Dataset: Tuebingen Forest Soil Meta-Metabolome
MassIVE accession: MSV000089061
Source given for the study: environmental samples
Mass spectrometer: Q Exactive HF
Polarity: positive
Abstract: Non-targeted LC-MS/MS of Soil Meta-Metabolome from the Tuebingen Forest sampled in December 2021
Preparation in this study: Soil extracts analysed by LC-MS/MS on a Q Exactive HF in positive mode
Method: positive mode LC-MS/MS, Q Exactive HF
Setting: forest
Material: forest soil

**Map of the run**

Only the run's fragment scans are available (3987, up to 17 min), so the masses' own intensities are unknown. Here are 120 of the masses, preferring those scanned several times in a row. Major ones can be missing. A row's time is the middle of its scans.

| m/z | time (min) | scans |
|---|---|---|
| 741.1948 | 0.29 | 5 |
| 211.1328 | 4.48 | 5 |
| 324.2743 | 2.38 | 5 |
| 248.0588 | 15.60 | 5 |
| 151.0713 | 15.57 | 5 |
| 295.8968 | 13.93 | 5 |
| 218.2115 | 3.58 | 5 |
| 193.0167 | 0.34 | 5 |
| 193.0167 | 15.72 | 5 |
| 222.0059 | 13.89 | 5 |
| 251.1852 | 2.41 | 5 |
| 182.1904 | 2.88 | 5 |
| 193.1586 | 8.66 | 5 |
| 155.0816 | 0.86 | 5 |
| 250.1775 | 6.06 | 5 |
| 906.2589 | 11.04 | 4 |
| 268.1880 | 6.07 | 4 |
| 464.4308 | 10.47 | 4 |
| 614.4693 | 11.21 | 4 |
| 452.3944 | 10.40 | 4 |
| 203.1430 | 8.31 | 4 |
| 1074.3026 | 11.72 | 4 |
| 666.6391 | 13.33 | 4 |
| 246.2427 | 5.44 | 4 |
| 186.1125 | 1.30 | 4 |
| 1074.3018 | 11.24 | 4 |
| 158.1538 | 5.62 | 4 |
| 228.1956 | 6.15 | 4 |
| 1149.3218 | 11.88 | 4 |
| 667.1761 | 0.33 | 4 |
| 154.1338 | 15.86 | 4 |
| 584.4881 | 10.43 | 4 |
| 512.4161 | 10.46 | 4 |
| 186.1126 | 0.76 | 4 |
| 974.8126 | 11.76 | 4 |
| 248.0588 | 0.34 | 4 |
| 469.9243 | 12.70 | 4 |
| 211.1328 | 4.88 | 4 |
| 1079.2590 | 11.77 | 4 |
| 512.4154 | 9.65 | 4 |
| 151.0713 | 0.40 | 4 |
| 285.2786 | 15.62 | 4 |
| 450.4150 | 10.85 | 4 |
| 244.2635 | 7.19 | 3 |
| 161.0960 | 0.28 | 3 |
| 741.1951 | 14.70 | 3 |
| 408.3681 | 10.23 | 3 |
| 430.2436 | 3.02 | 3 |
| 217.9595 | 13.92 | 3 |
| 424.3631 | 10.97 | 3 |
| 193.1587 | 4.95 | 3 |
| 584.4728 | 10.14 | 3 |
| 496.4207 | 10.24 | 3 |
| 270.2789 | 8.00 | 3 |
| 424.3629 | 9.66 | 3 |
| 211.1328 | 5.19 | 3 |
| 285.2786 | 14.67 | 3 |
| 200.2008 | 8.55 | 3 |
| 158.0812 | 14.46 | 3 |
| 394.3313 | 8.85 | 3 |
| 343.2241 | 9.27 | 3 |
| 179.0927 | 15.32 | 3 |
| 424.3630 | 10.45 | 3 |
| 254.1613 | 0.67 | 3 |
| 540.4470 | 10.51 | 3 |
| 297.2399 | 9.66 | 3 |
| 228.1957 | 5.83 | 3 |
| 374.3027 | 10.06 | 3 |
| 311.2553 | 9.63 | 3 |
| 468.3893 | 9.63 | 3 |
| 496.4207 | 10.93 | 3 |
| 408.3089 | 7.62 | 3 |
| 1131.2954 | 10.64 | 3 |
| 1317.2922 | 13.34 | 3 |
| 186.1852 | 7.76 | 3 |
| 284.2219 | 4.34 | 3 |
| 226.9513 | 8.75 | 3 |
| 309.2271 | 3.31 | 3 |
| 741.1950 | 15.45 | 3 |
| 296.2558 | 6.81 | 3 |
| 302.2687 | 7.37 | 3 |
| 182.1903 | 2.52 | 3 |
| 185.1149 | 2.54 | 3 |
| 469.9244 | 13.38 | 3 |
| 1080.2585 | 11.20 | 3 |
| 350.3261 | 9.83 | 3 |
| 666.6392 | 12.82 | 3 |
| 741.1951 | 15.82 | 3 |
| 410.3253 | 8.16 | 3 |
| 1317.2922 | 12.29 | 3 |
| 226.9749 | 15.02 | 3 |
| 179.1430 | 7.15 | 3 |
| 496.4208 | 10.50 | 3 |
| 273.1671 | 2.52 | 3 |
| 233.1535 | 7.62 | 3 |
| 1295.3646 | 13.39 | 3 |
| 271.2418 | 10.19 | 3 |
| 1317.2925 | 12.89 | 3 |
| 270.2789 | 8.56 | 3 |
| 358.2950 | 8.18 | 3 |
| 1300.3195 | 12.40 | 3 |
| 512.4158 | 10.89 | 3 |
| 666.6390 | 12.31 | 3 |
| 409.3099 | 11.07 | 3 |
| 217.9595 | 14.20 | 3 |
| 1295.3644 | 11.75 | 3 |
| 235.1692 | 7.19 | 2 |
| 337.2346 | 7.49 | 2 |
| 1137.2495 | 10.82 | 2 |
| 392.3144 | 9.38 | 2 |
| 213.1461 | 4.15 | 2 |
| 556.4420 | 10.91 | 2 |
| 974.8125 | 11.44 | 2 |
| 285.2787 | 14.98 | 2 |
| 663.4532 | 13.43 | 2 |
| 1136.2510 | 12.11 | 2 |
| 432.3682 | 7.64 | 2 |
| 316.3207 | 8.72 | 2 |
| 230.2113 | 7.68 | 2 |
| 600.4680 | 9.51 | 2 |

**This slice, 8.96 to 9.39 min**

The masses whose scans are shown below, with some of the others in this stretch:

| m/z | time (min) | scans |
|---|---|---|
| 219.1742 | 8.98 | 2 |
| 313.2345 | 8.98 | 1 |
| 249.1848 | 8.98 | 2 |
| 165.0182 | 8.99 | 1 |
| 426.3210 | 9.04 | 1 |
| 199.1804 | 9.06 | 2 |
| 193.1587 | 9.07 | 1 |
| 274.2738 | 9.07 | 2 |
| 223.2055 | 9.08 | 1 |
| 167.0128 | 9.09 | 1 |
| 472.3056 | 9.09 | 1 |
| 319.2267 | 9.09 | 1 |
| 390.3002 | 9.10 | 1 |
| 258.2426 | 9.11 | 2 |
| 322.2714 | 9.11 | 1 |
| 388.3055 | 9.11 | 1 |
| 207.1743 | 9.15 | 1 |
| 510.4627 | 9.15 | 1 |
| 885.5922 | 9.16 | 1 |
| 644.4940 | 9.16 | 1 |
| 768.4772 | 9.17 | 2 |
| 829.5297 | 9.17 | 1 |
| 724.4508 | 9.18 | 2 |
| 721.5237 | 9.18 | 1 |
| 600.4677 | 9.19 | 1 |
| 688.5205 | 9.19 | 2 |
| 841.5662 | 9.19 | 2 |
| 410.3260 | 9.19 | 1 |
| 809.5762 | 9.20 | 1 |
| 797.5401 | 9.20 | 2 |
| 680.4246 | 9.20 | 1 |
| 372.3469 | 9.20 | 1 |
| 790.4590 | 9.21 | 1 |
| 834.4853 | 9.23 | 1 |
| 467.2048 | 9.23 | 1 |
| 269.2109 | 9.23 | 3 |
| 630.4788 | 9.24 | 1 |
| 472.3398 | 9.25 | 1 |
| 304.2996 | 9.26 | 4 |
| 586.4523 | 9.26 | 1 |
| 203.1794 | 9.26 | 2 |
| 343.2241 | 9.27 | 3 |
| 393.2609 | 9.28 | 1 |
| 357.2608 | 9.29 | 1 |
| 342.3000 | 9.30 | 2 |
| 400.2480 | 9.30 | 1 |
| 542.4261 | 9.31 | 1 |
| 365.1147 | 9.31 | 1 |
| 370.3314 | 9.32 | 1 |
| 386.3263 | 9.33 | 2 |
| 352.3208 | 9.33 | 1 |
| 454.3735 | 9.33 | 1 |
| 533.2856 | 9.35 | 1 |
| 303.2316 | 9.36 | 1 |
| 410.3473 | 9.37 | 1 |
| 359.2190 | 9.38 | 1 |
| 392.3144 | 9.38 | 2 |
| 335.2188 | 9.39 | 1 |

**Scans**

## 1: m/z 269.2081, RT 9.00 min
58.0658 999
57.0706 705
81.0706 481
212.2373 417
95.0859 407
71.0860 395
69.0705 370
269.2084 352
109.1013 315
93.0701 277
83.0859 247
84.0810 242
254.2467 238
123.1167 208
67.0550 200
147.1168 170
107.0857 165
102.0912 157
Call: By mass alone: 71.0860 C5H11+, 69.0705 C5H9+.

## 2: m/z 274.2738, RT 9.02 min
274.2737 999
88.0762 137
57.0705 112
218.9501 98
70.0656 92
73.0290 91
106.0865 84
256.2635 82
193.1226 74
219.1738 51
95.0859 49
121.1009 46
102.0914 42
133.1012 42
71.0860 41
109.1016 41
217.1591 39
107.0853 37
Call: Composition C16H36NO2+; not identified further. Estimated probability 1.00.

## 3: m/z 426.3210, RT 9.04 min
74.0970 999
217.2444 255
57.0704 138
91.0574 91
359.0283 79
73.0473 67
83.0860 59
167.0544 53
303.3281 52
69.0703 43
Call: Tentative composition C24H44NO5+. Estimated probability 0.85.

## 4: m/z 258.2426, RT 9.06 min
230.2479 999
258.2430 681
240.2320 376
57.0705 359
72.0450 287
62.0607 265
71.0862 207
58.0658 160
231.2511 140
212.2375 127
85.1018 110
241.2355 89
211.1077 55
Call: Ion C15H32NO2+, likely [M+H]+ of C15H31NO2; structure open. Estimated probability 0.92. Likely class: Carboxylic acids and derivatives.
Candidates for C15H31NO2 [M+H]+, with the chance of each:
- CCCCCCCCCCCCN(C=O)CCO (in silico) (20%)
- other (80%)

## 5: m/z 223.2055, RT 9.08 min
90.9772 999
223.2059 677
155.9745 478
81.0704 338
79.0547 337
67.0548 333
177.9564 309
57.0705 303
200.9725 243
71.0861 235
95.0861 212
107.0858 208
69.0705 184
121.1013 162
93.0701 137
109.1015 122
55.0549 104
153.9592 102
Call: Composition C15H27O+; not identified further. Estimated probability 0.97.
Candidates for C15H26O [M+H]+, with the chance of each:
- Bisabolol, CC(C)=CCCC(C)(O)C1CC=C(C)CC1 (25%)
- Guaiol(-), CC1CCC(C(C)(C)O)CC2=C1CCC2C (16%)
- other (59%)

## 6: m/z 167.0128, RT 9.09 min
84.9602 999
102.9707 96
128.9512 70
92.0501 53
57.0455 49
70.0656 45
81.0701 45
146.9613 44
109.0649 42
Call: Likely calcium adduct ion: CaC5H7N2O2+. This scan alone may not settle the call. Estimated probability 0.74.

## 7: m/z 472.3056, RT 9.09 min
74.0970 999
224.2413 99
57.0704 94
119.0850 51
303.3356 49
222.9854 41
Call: By mass alone: 74.0970 C4H12N+, 57.0704 C4H9+. Candidate ion formulas, none certain: C28H42NO5+ 0.55.

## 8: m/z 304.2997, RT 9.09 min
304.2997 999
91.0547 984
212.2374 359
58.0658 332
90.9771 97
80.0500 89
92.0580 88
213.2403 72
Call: Benzododecinium, CCCCCCCCCCCC[N+](C)(C)Cc1ccccc1 or a close isomer (C21H38N, [M]+). Estimated probability 0.93. Likely class: Benzene and substituted derivatives.

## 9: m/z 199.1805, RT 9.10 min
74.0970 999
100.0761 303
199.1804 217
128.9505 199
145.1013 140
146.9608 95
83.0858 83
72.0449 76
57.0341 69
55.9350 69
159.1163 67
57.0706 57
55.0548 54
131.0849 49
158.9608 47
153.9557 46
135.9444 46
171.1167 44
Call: Ion C11H23N2O+, likely [M+H]+ of C11H22N2O; structure open. Estimated probability 0.94.
Candidates for C11H22N2O [M+H]+, with the chance of each:
- 3-cyclohexyl-1,1-diethylurea, CCN(CC)C(=O)NC1CCCCC1 (45%)
- other (55%)

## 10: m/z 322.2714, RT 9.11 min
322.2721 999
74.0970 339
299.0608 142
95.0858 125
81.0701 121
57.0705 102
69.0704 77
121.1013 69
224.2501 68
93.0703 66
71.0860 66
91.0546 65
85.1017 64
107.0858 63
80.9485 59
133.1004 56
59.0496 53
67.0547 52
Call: By mass alone: 95.0858 C7H11+, 81.0701 C6H9+, 74.0970 C4H12N+, 69.0704 C5H9+, 57.0705 C4H9+.

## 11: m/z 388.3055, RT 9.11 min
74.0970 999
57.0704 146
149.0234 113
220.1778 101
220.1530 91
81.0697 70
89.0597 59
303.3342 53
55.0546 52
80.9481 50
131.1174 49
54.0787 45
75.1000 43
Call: Tentative composition C21H42NO5+. Estimated probability 0.77.

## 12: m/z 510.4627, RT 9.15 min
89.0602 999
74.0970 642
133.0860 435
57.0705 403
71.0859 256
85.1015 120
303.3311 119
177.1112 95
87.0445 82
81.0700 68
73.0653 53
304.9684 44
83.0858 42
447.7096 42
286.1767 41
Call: By mass alone: 133.0860 C6H13O3+, 89.0602 C4H9O2+, 85.1015 C6H13+, 74.0970 C4H12N+, 71.0859 C5H11+.

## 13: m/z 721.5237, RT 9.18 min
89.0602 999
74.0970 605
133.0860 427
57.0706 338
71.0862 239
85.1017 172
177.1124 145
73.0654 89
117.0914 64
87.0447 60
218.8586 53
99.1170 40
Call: By mass alone: 133.0860 C6H13O3+, 89.0602 C4H9O2+, 85.1017 C6H13+, 74.0970 C4H12N+, 71.0862 C5H11+.

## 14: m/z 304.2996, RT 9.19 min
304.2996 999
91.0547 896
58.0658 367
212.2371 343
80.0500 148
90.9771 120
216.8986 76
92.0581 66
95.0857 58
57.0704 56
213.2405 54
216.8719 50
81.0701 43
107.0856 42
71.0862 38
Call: Benzododecinium, CCCCCCCCCCCC[N+](C)(C)Cc1ccccc1 or a close isomer (C21H38N, [M]+). Estimated probability 0.91. Likely class: Benzene and substituted derivatives.

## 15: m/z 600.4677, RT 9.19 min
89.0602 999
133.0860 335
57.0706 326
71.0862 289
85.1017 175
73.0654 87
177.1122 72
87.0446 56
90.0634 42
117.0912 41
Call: [M+NH4]+ of Polidocanol (C30H62O10); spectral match. CCCCCCCCCCCCOCCOCCOCCOCCOCCOCCOCCOCCOCCO Branching and double-bond position are not determined by this spectrum. (Organic oxygen compounds / Organooxygen compounds)

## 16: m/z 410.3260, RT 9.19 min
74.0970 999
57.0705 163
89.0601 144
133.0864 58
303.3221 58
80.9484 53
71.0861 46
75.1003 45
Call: Tentative composition C24H44NO4+. Estimated probability 0.79.

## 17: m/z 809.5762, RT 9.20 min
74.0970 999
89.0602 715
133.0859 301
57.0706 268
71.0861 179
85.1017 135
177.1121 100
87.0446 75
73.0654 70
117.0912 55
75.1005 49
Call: By mass alone: 133.0859 C6H13O3+, 89.0602 C4H9O2+, 85.1017 C6H13+, 74.0970 C4H12N+, 71.0861 C5H11+.

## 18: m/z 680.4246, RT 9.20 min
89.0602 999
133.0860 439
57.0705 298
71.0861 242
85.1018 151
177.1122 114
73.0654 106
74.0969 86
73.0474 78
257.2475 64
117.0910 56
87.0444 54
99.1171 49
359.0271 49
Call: [M+NH4]+ of C30H62O13S; a weak lead is CCCCCCCCCCCCOCCOCCOCCOCCOCCOCCOCCOCCOCCOS(=O)(=O)O or something close to it. Estimated probability 0.55. Likely class: Organic sulfuric acids and derivatives.

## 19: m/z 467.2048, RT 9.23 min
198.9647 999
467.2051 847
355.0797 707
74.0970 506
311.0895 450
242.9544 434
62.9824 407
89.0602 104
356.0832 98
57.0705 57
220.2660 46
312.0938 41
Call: By mass alone: 89.0602 C4H9O2+, 74.0970 C4H12N+, 57.0705 C4H9+.

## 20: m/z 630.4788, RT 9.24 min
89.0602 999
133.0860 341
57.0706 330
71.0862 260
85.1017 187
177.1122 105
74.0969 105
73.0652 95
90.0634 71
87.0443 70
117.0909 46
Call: [M+NH4]+ of C31H64O11; a weak lead is CCCCCCCCCCCOCCOCCOCCOCCOCCOCCOCCOCCOCCOCCO or something close to it. Estimated probability 0.60. Likely class: Organooxygen compounds.

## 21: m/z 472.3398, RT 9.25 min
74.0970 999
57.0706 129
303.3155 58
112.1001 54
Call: Tentative composition C27H47NNaO4+. Another ion of the same compound would help confirm this. Estimated probability 0.80.

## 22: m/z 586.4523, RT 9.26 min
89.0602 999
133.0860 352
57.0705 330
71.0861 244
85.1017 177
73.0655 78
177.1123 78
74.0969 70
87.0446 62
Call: [M+NH4]+ of C29H60O10; a weak lead is CCCCCCCCCCCOCCOCCOCCOCCOCCOCCOCCOCCOCCO or something close to it. Estimated probability 0.52. Likely class: Organooxygen compounds.

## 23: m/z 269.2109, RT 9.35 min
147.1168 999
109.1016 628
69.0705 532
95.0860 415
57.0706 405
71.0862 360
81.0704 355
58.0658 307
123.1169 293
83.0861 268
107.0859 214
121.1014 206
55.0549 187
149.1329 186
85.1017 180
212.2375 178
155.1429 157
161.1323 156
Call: By mass alone: 109.1016 C8H13+, 95.0860 C7H11+, 81.0704 C6H9+, 71.0862 C5H11+, 69.0705 C5H9+.

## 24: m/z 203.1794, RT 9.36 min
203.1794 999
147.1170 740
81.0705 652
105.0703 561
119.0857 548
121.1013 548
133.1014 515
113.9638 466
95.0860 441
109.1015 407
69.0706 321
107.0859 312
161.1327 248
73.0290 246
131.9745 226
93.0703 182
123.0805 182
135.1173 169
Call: Composition C15H23+; not identified further. Estimated probability 0.99.

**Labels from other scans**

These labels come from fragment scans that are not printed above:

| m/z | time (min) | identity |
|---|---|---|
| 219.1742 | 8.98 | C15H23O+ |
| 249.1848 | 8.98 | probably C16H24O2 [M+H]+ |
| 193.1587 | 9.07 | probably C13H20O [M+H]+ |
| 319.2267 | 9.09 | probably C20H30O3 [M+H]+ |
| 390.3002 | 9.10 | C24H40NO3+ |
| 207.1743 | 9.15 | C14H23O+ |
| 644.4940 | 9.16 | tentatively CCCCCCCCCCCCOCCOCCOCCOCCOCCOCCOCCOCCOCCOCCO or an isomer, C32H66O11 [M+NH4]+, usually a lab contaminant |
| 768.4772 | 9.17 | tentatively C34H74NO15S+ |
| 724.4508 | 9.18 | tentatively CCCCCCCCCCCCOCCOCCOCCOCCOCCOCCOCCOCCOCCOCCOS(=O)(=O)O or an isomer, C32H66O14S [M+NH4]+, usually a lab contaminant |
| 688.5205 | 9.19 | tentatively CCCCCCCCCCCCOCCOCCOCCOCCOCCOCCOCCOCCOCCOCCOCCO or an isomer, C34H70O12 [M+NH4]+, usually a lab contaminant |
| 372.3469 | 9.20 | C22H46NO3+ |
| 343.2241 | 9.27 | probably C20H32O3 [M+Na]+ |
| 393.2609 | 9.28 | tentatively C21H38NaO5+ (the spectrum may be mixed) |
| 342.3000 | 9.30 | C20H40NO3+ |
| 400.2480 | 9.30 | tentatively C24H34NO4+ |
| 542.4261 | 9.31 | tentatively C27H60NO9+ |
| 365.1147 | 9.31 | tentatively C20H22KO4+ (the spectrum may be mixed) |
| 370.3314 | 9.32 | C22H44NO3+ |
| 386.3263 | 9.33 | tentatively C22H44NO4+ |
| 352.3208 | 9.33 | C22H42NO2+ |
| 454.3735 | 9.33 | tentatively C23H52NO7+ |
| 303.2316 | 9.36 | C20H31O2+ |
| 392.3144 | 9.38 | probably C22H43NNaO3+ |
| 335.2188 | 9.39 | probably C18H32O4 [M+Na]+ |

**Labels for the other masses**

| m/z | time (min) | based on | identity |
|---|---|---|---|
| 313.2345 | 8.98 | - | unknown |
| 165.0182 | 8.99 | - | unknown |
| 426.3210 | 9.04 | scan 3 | tentatively C24H44NO5+ |
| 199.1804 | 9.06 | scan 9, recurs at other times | probably C11H22N2O [M+H]+ (perhaps background, or a peak's tail) |
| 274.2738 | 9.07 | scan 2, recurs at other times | C16H36NO2+ (perhaps background, or a peak's tail) |
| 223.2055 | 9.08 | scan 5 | C15H27O+ |
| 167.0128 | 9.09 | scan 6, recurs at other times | probably a calcium adduct ion (perhaps background, or a peak's tail) |
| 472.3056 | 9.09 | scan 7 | unknown |
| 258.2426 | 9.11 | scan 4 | probably C15H31NO2 [M+H]+ |
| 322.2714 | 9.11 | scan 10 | unknown |
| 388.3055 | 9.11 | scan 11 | tentatively C21H42NO5+ |
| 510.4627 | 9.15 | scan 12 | unknown |
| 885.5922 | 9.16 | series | likely a PEG-type polymer or detergent, one of a series 44.026 Da apart in neutral mass |
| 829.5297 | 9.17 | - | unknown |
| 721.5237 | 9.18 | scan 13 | unknown |
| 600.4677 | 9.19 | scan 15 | putatively Polidocanol or an isomer, C30H62O10 [M+NH4]+, usually a lab contaminant |
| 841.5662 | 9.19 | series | likely a PEG-type polymer or detergent, one of a series 44.026 Da apart in neutral mass |
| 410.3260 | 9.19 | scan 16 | tentatively C24H44NO4+ |
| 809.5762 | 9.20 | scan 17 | unknown |
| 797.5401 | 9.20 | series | likely a PEG-type polymer or detergent, one of a series 44.026 Da apart in neutral mass |
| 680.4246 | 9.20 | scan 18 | tentatively CCCCCCCCCCCCOCCOCCOCCOCCOCCOCCOCCOCCOCCOS(=O)(=O)O or an isomer, C30H62O13S [M+NH4]+, usually a lab contaminant |
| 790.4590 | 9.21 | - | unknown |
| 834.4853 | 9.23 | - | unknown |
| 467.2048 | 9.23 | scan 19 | unknown |
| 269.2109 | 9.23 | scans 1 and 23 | unknown |
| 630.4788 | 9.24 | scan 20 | tentatively CCCCCCCCCCCOCCOCCOCCOCCOCCOCCOCCOCCOCCOCCO or an isomer, C31H64O11 [M+NH4]+, usually a lab contaminant |
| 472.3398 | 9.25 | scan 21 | tentatively C27H47NNaO4+ |
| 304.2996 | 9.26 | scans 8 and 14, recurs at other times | Benzododecinium or an isomer, C21H38N [M]+, usually a lab contaminant (perhaps background, or a peak's tail) |
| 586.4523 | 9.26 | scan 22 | tentatively CCCCCCCCCCCOCCOCCOCCOCCOCCOCCOCCOCCOCCO or an isomer, C29H60O10 [M+NH4]+, usually a lab contaminant |
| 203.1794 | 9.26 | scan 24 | C15H23+ |
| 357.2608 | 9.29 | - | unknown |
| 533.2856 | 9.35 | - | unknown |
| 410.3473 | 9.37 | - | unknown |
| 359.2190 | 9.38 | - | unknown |